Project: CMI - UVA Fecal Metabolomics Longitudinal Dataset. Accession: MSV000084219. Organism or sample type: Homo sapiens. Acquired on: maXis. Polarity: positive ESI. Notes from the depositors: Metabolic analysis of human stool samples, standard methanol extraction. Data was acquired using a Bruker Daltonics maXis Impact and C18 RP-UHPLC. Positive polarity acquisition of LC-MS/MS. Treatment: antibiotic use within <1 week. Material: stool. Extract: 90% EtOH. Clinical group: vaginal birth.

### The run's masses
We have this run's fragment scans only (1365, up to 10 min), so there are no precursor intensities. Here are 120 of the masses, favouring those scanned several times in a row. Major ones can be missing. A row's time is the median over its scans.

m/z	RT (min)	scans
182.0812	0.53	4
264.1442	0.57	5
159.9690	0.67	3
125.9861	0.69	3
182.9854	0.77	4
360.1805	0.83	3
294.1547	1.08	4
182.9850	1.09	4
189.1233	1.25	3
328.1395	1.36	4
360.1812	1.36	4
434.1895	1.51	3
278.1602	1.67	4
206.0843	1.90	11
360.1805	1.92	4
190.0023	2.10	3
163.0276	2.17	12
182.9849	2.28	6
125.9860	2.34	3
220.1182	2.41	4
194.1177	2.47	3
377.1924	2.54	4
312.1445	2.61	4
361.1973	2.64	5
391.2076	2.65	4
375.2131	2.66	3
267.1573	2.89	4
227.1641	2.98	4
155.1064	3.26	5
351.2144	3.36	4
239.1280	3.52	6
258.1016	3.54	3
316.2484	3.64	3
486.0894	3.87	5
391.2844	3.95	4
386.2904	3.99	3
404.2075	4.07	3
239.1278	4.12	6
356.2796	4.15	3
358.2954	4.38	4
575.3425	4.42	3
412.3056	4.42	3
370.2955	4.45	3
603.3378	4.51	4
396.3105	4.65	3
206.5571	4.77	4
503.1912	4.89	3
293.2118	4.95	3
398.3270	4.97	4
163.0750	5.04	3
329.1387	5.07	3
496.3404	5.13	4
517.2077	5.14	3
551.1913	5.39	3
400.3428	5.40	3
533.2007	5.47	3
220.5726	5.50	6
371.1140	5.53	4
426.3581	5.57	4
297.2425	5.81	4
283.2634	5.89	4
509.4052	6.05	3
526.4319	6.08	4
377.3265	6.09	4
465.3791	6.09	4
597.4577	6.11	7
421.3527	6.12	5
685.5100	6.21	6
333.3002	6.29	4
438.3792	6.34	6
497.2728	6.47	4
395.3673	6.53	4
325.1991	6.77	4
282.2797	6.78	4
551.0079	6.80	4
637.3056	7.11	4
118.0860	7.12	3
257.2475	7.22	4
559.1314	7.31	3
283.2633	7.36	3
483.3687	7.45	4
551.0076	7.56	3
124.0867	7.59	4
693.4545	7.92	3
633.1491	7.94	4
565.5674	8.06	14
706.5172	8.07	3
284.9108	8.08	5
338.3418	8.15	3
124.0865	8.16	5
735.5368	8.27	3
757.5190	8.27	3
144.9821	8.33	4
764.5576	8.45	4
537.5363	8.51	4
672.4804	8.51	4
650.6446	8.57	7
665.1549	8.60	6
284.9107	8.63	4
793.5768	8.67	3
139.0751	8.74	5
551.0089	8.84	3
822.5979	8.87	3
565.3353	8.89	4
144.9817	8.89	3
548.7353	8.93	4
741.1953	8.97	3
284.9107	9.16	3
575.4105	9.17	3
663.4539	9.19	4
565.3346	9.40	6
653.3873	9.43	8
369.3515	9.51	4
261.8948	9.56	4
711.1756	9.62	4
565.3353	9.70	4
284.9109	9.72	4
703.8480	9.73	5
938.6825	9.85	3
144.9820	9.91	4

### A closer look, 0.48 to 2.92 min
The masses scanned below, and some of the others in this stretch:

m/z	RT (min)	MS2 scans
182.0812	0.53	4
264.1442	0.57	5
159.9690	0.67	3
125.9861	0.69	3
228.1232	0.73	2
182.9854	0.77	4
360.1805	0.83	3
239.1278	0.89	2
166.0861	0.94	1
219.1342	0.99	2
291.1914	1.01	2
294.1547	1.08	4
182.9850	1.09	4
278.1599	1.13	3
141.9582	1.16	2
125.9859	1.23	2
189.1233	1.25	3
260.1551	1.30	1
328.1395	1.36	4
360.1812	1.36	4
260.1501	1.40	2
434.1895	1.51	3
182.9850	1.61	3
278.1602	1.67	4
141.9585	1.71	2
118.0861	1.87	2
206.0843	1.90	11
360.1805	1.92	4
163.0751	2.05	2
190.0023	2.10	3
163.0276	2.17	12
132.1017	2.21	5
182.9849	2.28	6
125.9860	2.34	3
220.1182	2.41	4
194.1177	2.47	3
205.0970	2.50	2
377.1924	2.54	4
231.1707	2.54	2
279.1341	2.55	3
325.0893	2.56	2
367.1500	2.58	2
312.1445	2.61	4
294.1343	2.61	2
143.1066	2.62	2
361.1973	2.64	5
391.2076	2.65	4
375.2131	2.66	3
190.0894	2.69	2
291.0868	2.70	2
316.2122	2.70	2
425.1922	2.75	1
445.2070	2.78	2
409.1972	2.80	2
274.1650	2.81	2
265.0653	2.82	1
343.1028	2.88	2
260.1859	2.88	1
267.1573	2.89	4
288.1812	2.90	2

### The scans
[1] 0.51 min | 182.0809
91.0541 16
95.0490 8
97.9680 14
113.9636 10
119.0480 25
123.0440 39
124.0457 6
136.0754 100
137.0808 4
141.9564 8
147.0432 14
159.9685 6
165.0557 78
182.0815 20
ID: Neutral formula C9H11NO3 ([M+H]+); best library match Tyrosine, SMILES NC(Cc1ccc(O)cc1)C(=O)O. (Carboxylic acids and derivatives).
Fragment ions: 182.0815 C9H12NO3+ precursor; 147.0432 C9H7O2+ (loss of H2O + NH3); 136.0754 C8H10NO+ (loss of CH2O2); 123.0440 C7H7O2+ (loss of C2H5NO); 95.0490 C6H7O+ (loss of C3H5NO2); 91.0541 C7H7+ (loss of C2H5NO3)

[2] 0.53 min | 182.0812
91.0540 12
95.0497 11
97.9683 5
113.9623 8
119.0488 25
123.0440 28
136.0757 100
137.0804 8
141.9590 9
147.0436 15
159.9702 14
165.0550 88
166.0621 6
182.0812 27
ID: Ion formula C9H12NO3+; adduct and structure open. Confidence 1.00. Class: Carboxylic acids and derivatives.
Fragment ions: 182.0812 C9H12NO3+ precursor; 165.0550 C9H9O3+ (loss of NH3); 147.0436 C9H7O2+ (loss of H2O + NH3); 136.0757 C8H10NO+ (loss of CH2O2); 123.0440 C7H7O2+ (loss of C2H5NO); 119.0488 C8H7O+ (loss of CH5NO2); 95.0497 C6H7O+ (loss of C3H5NO2); 91.0540 C7H7+ (loss of C2H5NO3)

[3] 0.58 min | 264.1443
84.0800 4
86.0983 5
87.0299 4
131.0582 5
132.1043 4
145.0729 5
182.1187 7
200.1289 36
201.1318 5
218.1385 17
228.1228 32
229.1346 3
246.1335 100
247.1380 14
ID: Ion C11H22NO6+, likely [M+H]+ of C11H21NO6; structure open. Confidence 0.96. Class: Carboxylic acids and derivatives.
Fragment ions: 246.1335 C11H20NO5+ (loss of H2O); 228.1228 C11H18NO4+ (loss of 2 H2O); 218.1385 C10H20NO4+ (loss of CH2O2); 200.1289 C10H18NO3+ (loss of CH2O2 + H2O)
Ranked candidates for C11H21NO6 [M+H]+: CC(C)CC(NCC(=O)C(O)C(O)CO)C(=O)O, p=19%; CC(C)CC(NCC1(O)OCC(O)C1O)C(=O)O (in silico), p=11%; CCC(C)C(NCC(=O)C(O)C(O)CO)C(=O)O, p=4%; other, p=66%

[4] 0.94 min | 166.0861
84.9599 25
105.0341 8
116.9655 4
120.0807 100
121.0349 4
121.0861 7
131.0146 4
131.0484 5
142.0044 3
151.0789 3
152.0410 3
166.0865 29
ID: Ion formula C9H12NO2+; adduct and structure open. Confidence 1.00.
Fragment ions: 166.0865 C9H12NO2+ precursor; 131.0484 C9H7O+ (loss of H2O + NH3); 120.0807 C8H10N+ (loss of CH2O2); 105.0341 C7H5O+ (loss of C2H7NO)
Ranked candidates: Cinnamic acid, O=C(O)C=Cc1ccccc1 as [M+NH4]+, p=20%; Phenylalanine, NC(Cc1ccccc1)C(=O)O as [M+H]+, p=5%; other, p=75%

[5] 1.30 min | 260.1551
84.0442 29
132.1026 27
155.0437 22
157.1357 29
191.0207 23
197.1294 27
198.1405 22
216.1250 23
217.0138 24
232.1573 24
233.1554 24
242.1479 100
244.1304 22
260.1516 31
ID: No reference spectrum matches. No formula scored well.

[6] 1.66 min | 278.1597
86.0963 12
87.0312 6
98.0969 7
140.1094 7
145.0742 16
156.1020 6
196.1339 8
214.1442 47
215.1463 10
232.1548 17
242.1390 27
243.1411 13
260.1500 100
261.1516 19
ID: Ion C12H24NO6+, likely [M+H]+ of C12H23NO6; structure open. Confidence 0.96.
Fragment ions: 260.1500 C12H22NO5+ (loss of H2O); 242.1390 C12H20NO4+ (loss of 2 H2O); 232.1548 C11H22NO4+ (loss of CH2O2); 214.1442 C11H20NO3+ (loss of CH2O2 + H2O); 196.1339 C11H18NO2+; 156.1020 C8H14NO2+ (loss of C4H10O4); 98.0969 C6H12N+ (loss of C6H12O6); 86.0963 C5H12N+ (loss of C7H12O6)

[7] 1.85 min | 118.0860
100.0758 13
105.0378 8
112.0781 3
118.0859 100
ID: Ion formula C5H12NO2+; adduct and structure open. Confidence 1.00.
Fragment ions: 118.0859 C5H12NO2+ precursor; 100.0758 C5H10NO+ (loss of H2O)

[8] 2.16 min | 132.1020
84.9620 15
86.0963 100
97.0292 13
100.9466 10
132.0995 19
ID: Ion C6H14NO2+, likely [M+H]+ of C6H13NO2; structure open. Confidence 0.95. Class: Carboxylic acids and derivatives.
Fragment ions: 86.0963 C5H12N+ (loss of CH2O2)

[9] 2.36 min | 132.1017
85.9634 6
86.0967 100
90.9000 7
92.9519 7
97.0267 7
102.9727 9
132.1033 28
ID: Ion C6H14NO2+, likely [M+H]+ of C6H13NO2; structure open. Confidence 0.99. Class: Carboxylic acids and derivatives.
Fragment ions: 132.1033 C6H14NO2+ precursor; 86.0967 C5H12N+ (loss of CH2O2)
Ranked candidates for C6H13NO2 [M+H]+: Isoleucine, CCC(C)C(N)C(=O)O, p=21%; Leucine, CC(C)CC(N)C(=O)O, p=5%; other, p=74%

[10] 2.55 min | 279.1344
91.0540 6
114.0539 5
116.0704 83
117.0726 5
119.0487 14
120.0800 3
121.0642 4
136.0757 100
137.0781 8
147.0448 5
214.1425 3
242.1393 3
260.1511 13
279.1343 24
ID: Neutral formula C14H18N2O4 ([M+H]+); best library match tyrosyl-proline, SMILES NC(Cc1ccc(O)cc1)C(=O)N1CCCC1C(=O)O. Belongs to Carboxylic acids and derivatives.
Fragment ions: 279.1343 C14H19N2O4+ precursor; 147.0448 C9H7O2+ (loss of C5H12N2O2); 136.0757 C8H10NO+ tyrosine immonium; 121.0642 C8H9O+ (loss of C6H10N2O3); 120.0800 C8H10N+ phenylalanine immonium; 119.0487 C8H7O+ (loss of C6H12N2O3); 116.0704 C5H10NO2+ (*N1CCCC1C(=O)O); 114.0539 C5H8NO2+ (*N1CCCC1C(=O)O); 91.0540 C7H7+ benzyl/tropylium

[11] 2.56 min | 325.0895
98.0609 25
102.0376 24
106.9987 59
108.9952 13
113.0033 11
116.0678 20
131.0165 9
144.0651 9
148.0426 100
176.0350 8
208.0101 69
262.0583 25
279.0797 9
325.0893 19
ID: Ion C11H21N2O5S2+, likely [M+H]+ of C11H20N2O5S2; structure open. Confidence 0.94. Class: Carboxylic acids and derivatives.
Fragment ions: 325.0893 C11H21N2O5S2+ precursor; 208.0101 C6H10NO3S2+ (loss of C5H11NO2); 176.0350 C9H6NO3+; 148.0426 C5H10NO2S+ (loss of C6H11NO3S); 144.0651 C6H10NO3+ (loss of C5H11NO2S2); 131.0165 C5H7O2S+ (loss of C6H14N2O3S); 108.9952 C2H5O3S+; 106.9987 C3H7S2+; 102.0376 C4H8NS+; 98.0609 C5H8NO+
Ranked candidates for C11H20N2O5S2 [M+H]+: CC(C)(SSC(C)(C)C(NC=O)C(=O)O)C(N)C(=O)O (in silico), p=20%; other, p=80%

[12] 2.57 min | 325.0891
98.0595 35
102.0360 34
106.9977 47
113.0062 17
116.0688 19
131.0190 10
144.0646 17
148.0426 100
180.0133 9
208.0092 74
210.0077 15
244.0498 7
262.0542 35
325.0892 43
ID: Ion C11H21N2O5S2+, likely [M+H]+ of C11H20N2O5S2; structure open. Confidence 0.94. Class: Carboxylic acids and derivatives.
Fragment ions: 325.0892 C11H21N2O5S2+ precursor; 208.0092 C6H10NO3S2+ (loss of C5H11NO2); 148.0426 C5H10NO2S+ (loss of C6H11NO3S); 144.0646 C6H10NO3+ (loss of C5H11NO2S2); 113.0062 C5H5OS+; 98.0595 C5H8NO+
Ranked candidates for C11H20N2O5S2 [M+H]+: CC(C)(SSC(C)(C)C(NC=O)C(=O)O)C(N)C(=O)O (in silico), p=20%; other, p=80%

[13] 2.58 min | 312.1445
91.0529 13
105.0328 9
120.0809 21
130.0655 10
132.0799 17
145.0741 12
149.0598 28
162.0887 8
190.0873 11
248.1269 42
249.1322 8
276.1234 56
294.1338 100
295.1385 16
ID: Ion C15H22NO6+, likely [M+H]+ of C15H21NO6; structure open. Confidence 0.98.
Fragment ions: 294.1338 C15H20NO5+ (loss of H2O); 276.1234 C15H18NO4+ (loss of 2 H2O); 248.1269 C14H18NO3+ (loss of CH2O2 + H2O); 149.0598 C9H9O2+ (loss of C6H13NO4); 132.0799 C9H10N+ (loss of C6H12O6); 130.0655 C9H8N+ (loss of C6H14O6); 120.0809 C8H10N+ (loss of C7H12O6); 105.0328 C7H5O+
Ranked candidates for C15H21NO6 [M+H]+: CC1OC(O)(CNC(Cc2ccccc2)C(=O)O)C(O)C1O (in silico), p=13%; other, p=87%

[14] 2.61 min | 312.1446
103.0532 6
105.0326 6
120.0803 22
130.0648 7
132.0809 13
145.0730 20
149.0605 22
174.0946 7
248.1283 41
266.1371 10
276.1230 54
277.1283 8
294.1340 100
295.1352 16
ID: Ion C15H22NO6+, likely [M+H]+ of C15H21NO6; structure open. Confidence 0.99.
Fragment ions: 294.1340 C15H20NO5+ (loss of H2O); 276.1230 C15H18NO4+ (loss of 2 H2O); 248.1283 C14H18NO3+ (loss of CH2O2 + H2O); 149.0605 C9H9O2+ (loss of C6H13NO4); 132.0809 C9H10N+ (loss of C6H12O6); 130.0648 C9H8N+ (loss of C6H14O6); 120.0803 C8H10N+ (loss of C7H12O6); 105.0326 C7H5O+; 103.0532 C8H7+
Ranked candidates for C15H21NO6 [M+H]+: CC1OC(O)(CNC(Cc2ccccc2)C(=O)O)C(O)C1O (in silico), p=13%; other, p=87%

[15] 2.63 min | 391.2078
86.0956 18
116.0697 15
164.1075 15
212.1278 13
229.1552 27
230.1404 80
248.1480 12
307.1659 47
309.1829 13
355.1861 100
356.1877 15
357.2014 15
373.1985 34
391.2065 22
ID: Ion C17H31N2O8+, likely [M+H]+ of C17H30N2O8; structure open. Confidence 0.91. Class: Carboxylic acids and derivatives.
Fragment ions: 391.2065 C17H31N2O8+ precursor; 355.1861 C17H27N2O6+ (loss of 2 H2O); 307.1659 C16H23N2O4+; 248.1480 C11H22NO5+ (loss of C6H9NO3); 230.1404 C14H18N2O+•; 229.1552 C11H21N2O3+ (loss of C6H10O5); 212.1278 C11H18NO3+ (loss of C6H13NO5); 164.1075 C10H14NO+; 116.0697 C5H10NO2+; 86.0956 C5H12N+
Ranked candidates for C17H30N2O8 [M+H]+: CC(C)CC(NCC(=O)C(O)C(O)C(O)CO)C(=O)N1CCCC1C(=O)O (in silico), p=17%; CCC(C)C(NCC(=O)C(O)C(O)C(O)CO)C(=O)N1CCCC1C(=O)O (in silico), p=3%; other, p=80%

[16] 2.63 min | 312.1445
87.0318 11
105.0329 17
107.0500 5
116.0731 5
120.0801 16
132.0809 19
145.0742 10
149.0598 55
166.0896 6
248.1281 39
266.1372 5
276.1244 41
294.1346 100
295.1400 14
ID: Ion C15H22NO6+, likely [M+H]+ of C15H21NO6; structure open. Confidence 0.95.
Fragment ions: 294.1346 C15H20NO5+ (loss of H2O); 248.1281 C14H18NO3+ (loss of CH2O2 + H2O); 149.0598 C9H9O2+ (loss of C6H13NO4); 132.0809 C9H10N+ (loss of C6H12O6); 120.0801 C8H10N+ (loss of C7H12O6); 107.0500 C7H7O+; 105.0329 C7H5O+
Ranked candidates for C15H21NO6 [M+H]+: CC1OC(O)(CNC(Cc2ccccc2)C(=O)O)C(O)C1O (in silico), p=13%; other, p=87%

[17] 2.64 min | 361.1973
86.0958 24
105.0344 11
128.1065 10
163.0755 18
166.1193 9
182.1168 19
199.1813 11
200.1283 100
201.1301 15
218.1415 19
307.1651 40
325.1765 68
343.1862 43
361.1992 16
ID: Ion C16H29N2O7+, likely [M+H]+ of C16H28N2O7; structure open. Confidence 0.74.
Fragment ions: 361.1992 C16H29N2O7+ precursor; 343.1862 C16H27N2O6+ (loss of H2O); 325.1765 C16H25N2O5+ (loss of 2 H2O); 307.1651 C16H23N2O4+ (loss of 3 H2O); 218.1415 C13H18N2O+•; 200.1283 C10H18NO3+ (loss of C6H11NO4); 199.1813 C11H23N2O+ (loss of C5H6O6); 182.1168 C10H16NO2+ (loss of C6H13NO5); 163.0755 C10H11O2+; 128.1065 C7H14NO+; 105.0344 C7H5O+; 86.0958 C5H12N+

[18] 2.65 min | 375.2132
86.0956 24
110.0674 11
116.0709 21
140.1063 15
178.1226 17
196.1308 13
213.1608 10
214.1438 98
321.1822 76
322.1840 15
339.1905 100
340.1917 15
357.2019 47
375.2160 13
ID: Ion formula C17H31N2O7+; adduct and structure open. Confidence 1.00. Class: Carboxylic acids and derivatives. May be an in-source fragment.
Fragment ions: 375.2160 C17H31N2O7+ precursor; 357.2019 C17H29N2O6+ (loss of H2O); 339.1905 C17H27N2O5+ (loss of 2 H2O); 214.1438 C11H20NO3+ (loss of C6H11NO4); 178.1226 C11H16NO+ (loss of C6H15NO6); 140.1063 C8H14NO+; 116.0709 C5H10NO2+; 86.0956 C5H12N+

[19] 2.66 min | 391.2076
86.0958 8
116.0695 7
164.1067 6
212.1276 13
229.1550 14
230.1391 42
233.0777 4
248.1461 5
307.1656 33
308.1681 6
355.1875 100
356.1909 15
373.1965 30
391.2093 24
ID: Ion C17H31N2O8+, likely [M+H]+ of C17H30N2O8; structure open. Confidence 0.90. Class: Carboxylic acids and derivatives.
Fragment ions: 391.2093 C17H31N2O8+ precursor; 373.1965 C17H29N2O7+ (loss of H2O); 355.1875 C17H27N2O6+ (loss of 2 H2O); 307.1656 C16H23N2O4+; 230.1391 C11H20NO4+ (loss of C6H11NO4); 229.1550 C11H21N2O3+ (loss of C6H10O5); 212.1276 C11H18NO3+ (loss of C6H13NO5); 164.1067 C10H14NO+; 116.0695 C5H10NO2+; 86.0958 C5H12N+
Ranked candidates for C17H30N2O8 [M+H]+: CC(C)CC(NCC(=O)C(O)C(O)C(O)CO)C(=O)N1CCCC1C(=O)O (in silico), p=17%; CCC(C)C(NCC(=O)C(O)C(O)C(O)CO)C(=O)N1CCCC1C(=O)O (in silico), p=3%; other, p=80%

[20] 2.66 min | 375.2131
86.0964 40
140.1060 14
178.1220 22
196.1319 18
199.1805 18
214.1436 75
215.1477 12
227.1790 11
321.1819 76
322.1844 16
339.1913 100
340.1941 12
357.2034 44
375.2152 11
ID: Ion formula C17H31N2O7+; adduct and structure open. Confidence 1.00. Class: Carboxylic acids and derivatives. May be an in-source fragment.
Fragment ions: 375.2152 C17H31N2O7+ precursor; 339.1913 C17H27N2O5+ (loss of 2 H2O); 321.1819 C17H25N2O4+ (loss of 3 H2O); 214.1436 C11H20NO3+ (loss of C6H11NO4); 199.1805 C11H23N2O+ (loss of C6H8O6); 178.1220 C11H16NO+ (loss of C6H15NO6); 140.1060 C8H14NO+; 86.0964 C5H12N+

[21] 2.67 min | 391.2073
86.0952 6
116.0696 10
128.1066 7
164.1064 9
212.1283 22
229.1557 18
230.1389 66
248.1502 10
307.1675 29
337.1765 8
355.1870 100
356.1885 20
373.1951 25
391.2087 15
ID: Ion C17H31N2O8+, likely [M+H]+ of C17H30N2O8; structure open. Confidence 0.92. Class: Carboxylic acids and derivatives.
Fragment ions: 391.2087 C17H31N2O8+ precursor; 373.1951 C17H29N2O7+ (loss of H2O); 355.1870 C17H27N2O6+ (loss of 2 H2O); 337.1765 C17H25N2O5+ (loss of 3 H2O); 230.1389 C11H20NO4+ (loss of C6H11NO4); 212.1283 C11H18NO3+ (loss of C6H13NO5); 164.1064 C10H14NO+; 128.1066 C7H14NO+; 116.0696 C5H10NO2+
Ranked candidates for C17H30N2O8 [M+H]+: CC(C)CC(NCC(=O)C(O)C(O)C(O)CO)C(=O)N1CCCC1C(=O)O (in silico), p=17%; CCC(C)C(NCC(=O)C(O)C(O)C(O)CO)C(=O)N1CCCC1C(=O)O (in silico), p=3%; other, p=80%

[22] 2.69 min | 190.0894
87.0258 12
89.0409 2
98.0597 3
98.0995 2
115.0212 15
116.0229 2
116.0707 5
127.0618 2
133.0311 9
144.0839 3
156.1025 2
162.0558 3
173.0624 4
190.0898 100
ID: Ion C8H16NO2S+, likely [M+H]+ of C8H15NO2S; structure open. Confidence 0.90.
Fragment ions: 190.0898 C8H16NO2S+ precursor; 173.0624 C8H13O2S+ (loss of NH3); 156.1025 C8H14NO2+ (loss of H2S); 144.0839 C7H14NS+ (loss of CH2O2); 133.0311 C5H9O2S+ (loss of C3H7N); 116.0707 C5H10NO2+ (loss of C3H6S); 115.0212 C5H7OS+ (loss of C3H9NO); 98.0597 C5H8NO+ (loss of C3H8OS); 89.0409 C4H9S+ (loss of C4H7NO2); 87.0258 C4H7S+ (loss of C4H9NO2)

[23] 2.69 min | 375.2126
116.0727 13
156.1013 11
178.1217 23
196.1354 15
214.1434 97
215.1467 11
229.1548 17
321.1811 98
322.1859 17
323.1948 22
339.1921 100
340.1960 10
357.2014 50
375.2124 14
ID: Ion formula C17H31N2O7+; adduct and structure open. May be an in-source fragment. Confidence 0.96.
Fragment ions: 375.2124 C17H31N2O7+ precursor; 357.2014 C17H29N2O6+ (loss of H2O); 339.1921 C17H27N2O5+ (loss of 2 H2O); 321.1811 C17H25N2O4+ (loss of 3 H2O); 229.1548 C11H21N2O3+ (loss of C6H10O4); 214.1434 C11H20NO3+ (loss of C6H11NO4); 178.1217 C11H16NO+ (loss of C6H15NO6); 156.1013 C8H14NO2+

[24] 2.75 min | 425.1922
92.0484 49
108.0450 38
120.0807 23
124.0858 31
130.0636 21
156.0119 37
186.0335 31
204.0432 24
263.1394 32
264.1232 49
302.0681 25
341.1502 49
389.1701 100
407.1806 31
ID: Ion C20H29N2O8+, likely [M+H]+ of C20H28N2O8; structure open. Confidence 0.92. Class: Carboxylic acids and derivatives.
Fragment ions: 407.1806 C20H27N2O7+ (loss of H2O); 389.1701 C20H25N2O6+ (loss of 2 H2O); 341.1502 C19H21N2O4+; 264.1232 C14H18NO4+ (loss of C6H11NO4); 263.1394 C14H19N2O3+ (loss of C6H10O5); 120.0807 C8H10N+; 108.0450 C6H6NO+
Ranked candidates for C20H28N2O8 [M+H]+: O=C(CNC(Cc1ccccc1)C(=O)N1CCCC1C(=O)O)C(O)C(O)C(O)CO (in silico), p=11%; O=C(O)C1CCCN1C(=O)C(Cc1ccccc1)NCC1(O)OC(CO)C(O)C1O (in silico), p=4%; other, p=85%

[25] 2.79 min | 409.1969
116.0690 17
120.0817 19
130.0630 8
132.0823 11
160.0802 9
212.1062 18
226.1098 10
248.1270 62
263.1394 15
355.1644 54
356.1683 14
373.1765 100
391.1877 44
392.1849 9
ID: Ion C20H29N2O7+, likely [M+H]+ of C20H28N2O7; structure open. Confidence 0.86. Class: Carboxylic acids and derivatives.
Fragment ions: 391.1877 C20H27N2O6+ (loss of H2O); 373.1765 C20H25N2O5+ (loss of 2 H2O); 355.1644 C20H23N2O4+ (loss of 3 H2O); 263.1394 C14H19N2O3+ (loss of C6H10O4); 248.1270 C14H18NO3+ (loss of C6H11NO4); 212.1062 C14H14NO+ (loss of C6H15NO6)

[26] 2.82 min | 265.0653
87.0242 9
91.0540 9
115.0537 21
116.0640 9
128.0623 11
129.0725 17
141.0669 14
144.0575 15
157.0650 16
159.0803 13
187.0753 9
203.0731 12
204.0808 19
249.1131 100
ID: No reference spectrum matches. No formula scored well. Fragments with one fitting formula: 115.0537 C9H7+, 91.0540 C7H7+.

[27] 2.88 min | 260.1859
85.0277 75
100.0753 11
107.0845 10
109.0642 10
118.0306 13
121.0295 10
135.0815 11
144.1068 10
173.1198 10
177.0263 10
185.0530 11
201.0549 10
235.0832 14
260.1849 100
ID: Best ion formula, uncertain: C13H26NO4+.

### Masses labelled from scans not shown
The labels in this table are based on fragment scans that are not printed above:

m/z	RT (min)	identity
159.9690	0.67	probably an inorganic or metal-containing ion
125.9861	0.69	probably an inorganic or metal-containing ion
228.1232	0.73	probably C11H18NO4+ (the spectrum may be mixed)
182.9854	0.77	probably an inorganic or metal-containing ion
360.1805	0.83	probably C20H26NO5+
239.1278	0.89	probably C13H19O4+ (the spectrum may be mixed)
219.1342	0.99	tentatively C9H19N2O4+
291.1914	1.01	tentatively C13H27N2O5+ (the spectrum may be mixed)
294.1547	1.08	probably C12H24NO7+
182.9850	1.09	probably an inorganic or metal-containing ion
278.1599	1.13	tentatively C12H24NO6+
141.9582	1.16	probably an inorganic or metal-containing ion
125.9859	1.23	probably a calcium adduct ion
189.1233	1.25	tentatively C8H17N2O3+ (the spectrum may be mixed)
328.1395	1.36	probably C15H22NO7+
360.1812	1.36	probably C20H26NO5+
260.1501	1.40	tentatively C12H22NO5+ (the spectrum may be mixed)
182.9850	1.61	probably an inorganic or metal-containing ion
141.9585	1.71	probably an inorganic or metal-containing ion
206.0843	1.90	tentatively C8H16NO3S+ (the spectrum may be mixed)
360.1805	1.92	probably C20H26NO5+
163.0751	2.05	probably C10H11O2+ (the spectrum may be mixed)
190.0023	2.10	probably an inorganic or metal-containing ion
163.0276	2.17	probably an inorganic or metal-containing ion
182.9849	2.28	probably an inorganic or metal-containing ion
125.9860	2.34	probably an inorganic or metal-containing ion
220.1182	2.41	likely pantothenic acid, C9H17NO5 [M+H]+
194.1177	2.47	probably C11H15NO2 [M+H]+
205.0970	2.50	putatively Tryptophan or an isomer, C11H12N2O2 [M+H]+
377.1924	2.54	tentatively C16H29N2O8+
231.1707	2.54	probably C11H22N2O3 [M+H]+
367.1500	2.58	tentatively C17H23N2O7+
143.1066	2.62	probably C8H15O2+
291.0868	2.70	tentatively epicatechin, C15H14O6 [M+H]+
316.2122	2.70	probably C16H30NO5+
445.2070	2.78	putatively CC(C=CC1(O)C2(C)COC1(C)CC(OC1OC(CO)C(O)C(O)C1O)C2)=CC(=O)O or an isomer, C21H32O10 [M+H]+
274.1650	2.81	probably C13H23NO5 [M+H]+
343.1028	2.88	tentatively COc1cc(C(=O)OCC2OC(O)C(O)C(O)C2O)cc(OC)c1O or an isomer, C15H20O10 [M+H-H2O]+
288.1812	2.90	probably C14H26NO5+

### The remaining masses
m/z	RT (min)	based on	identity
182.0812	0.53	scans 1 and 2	putatively Tyrosine, C9H11NO3 [M+H]+
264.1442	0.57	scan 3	probably C11H21NO6 [M+H]+
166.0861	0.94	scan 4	C9H12NO2+
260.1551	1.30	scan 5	unlabelled
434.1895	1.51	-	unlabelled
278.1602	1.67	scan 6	probably C12H23NO6 [M+H]+
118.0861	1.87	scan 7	C5H12NO2+
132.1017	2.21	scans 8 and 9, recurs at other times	probably C6H13NO2 [M+H]+ (perhaps background, or a peak's tail)
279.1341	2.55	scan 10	putatively tyrosyl-proline, C14H18N2O4 [M+H]+
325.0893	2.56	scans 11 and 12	probably C11H20N2O5S2 [M+H]+
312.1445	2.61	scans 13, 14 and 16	probably C15H21NO6 [M+H]+
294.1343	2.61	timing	probably [M+H-H2O]+ of the molecule that gives 312.1445 (C15H21NO6)
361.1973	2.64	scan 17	probably C16H28N2O7 [M+H]+
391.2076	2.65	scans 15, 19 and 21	probably C17H30N2O8 [M+H]+
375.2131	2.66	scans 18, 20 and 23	C17H31N2O7+
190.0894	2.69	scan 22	probably C8H15NO2S [M+H]+
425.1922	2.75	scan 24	probably C20H28N2O8 [M+H]+
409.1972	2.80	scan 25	probably C20H28N2O7 [M+H]+
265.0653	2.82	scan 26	unlabelled
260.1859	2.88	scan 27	tentatively C13H26NO4+
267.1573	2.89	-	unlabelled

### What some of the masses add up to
- At 2.61 min, 2 masses probably come from one molecule, C15H21NO6: 312.1445 [M+H]+ and 294.1343 [M+H-H2O]+.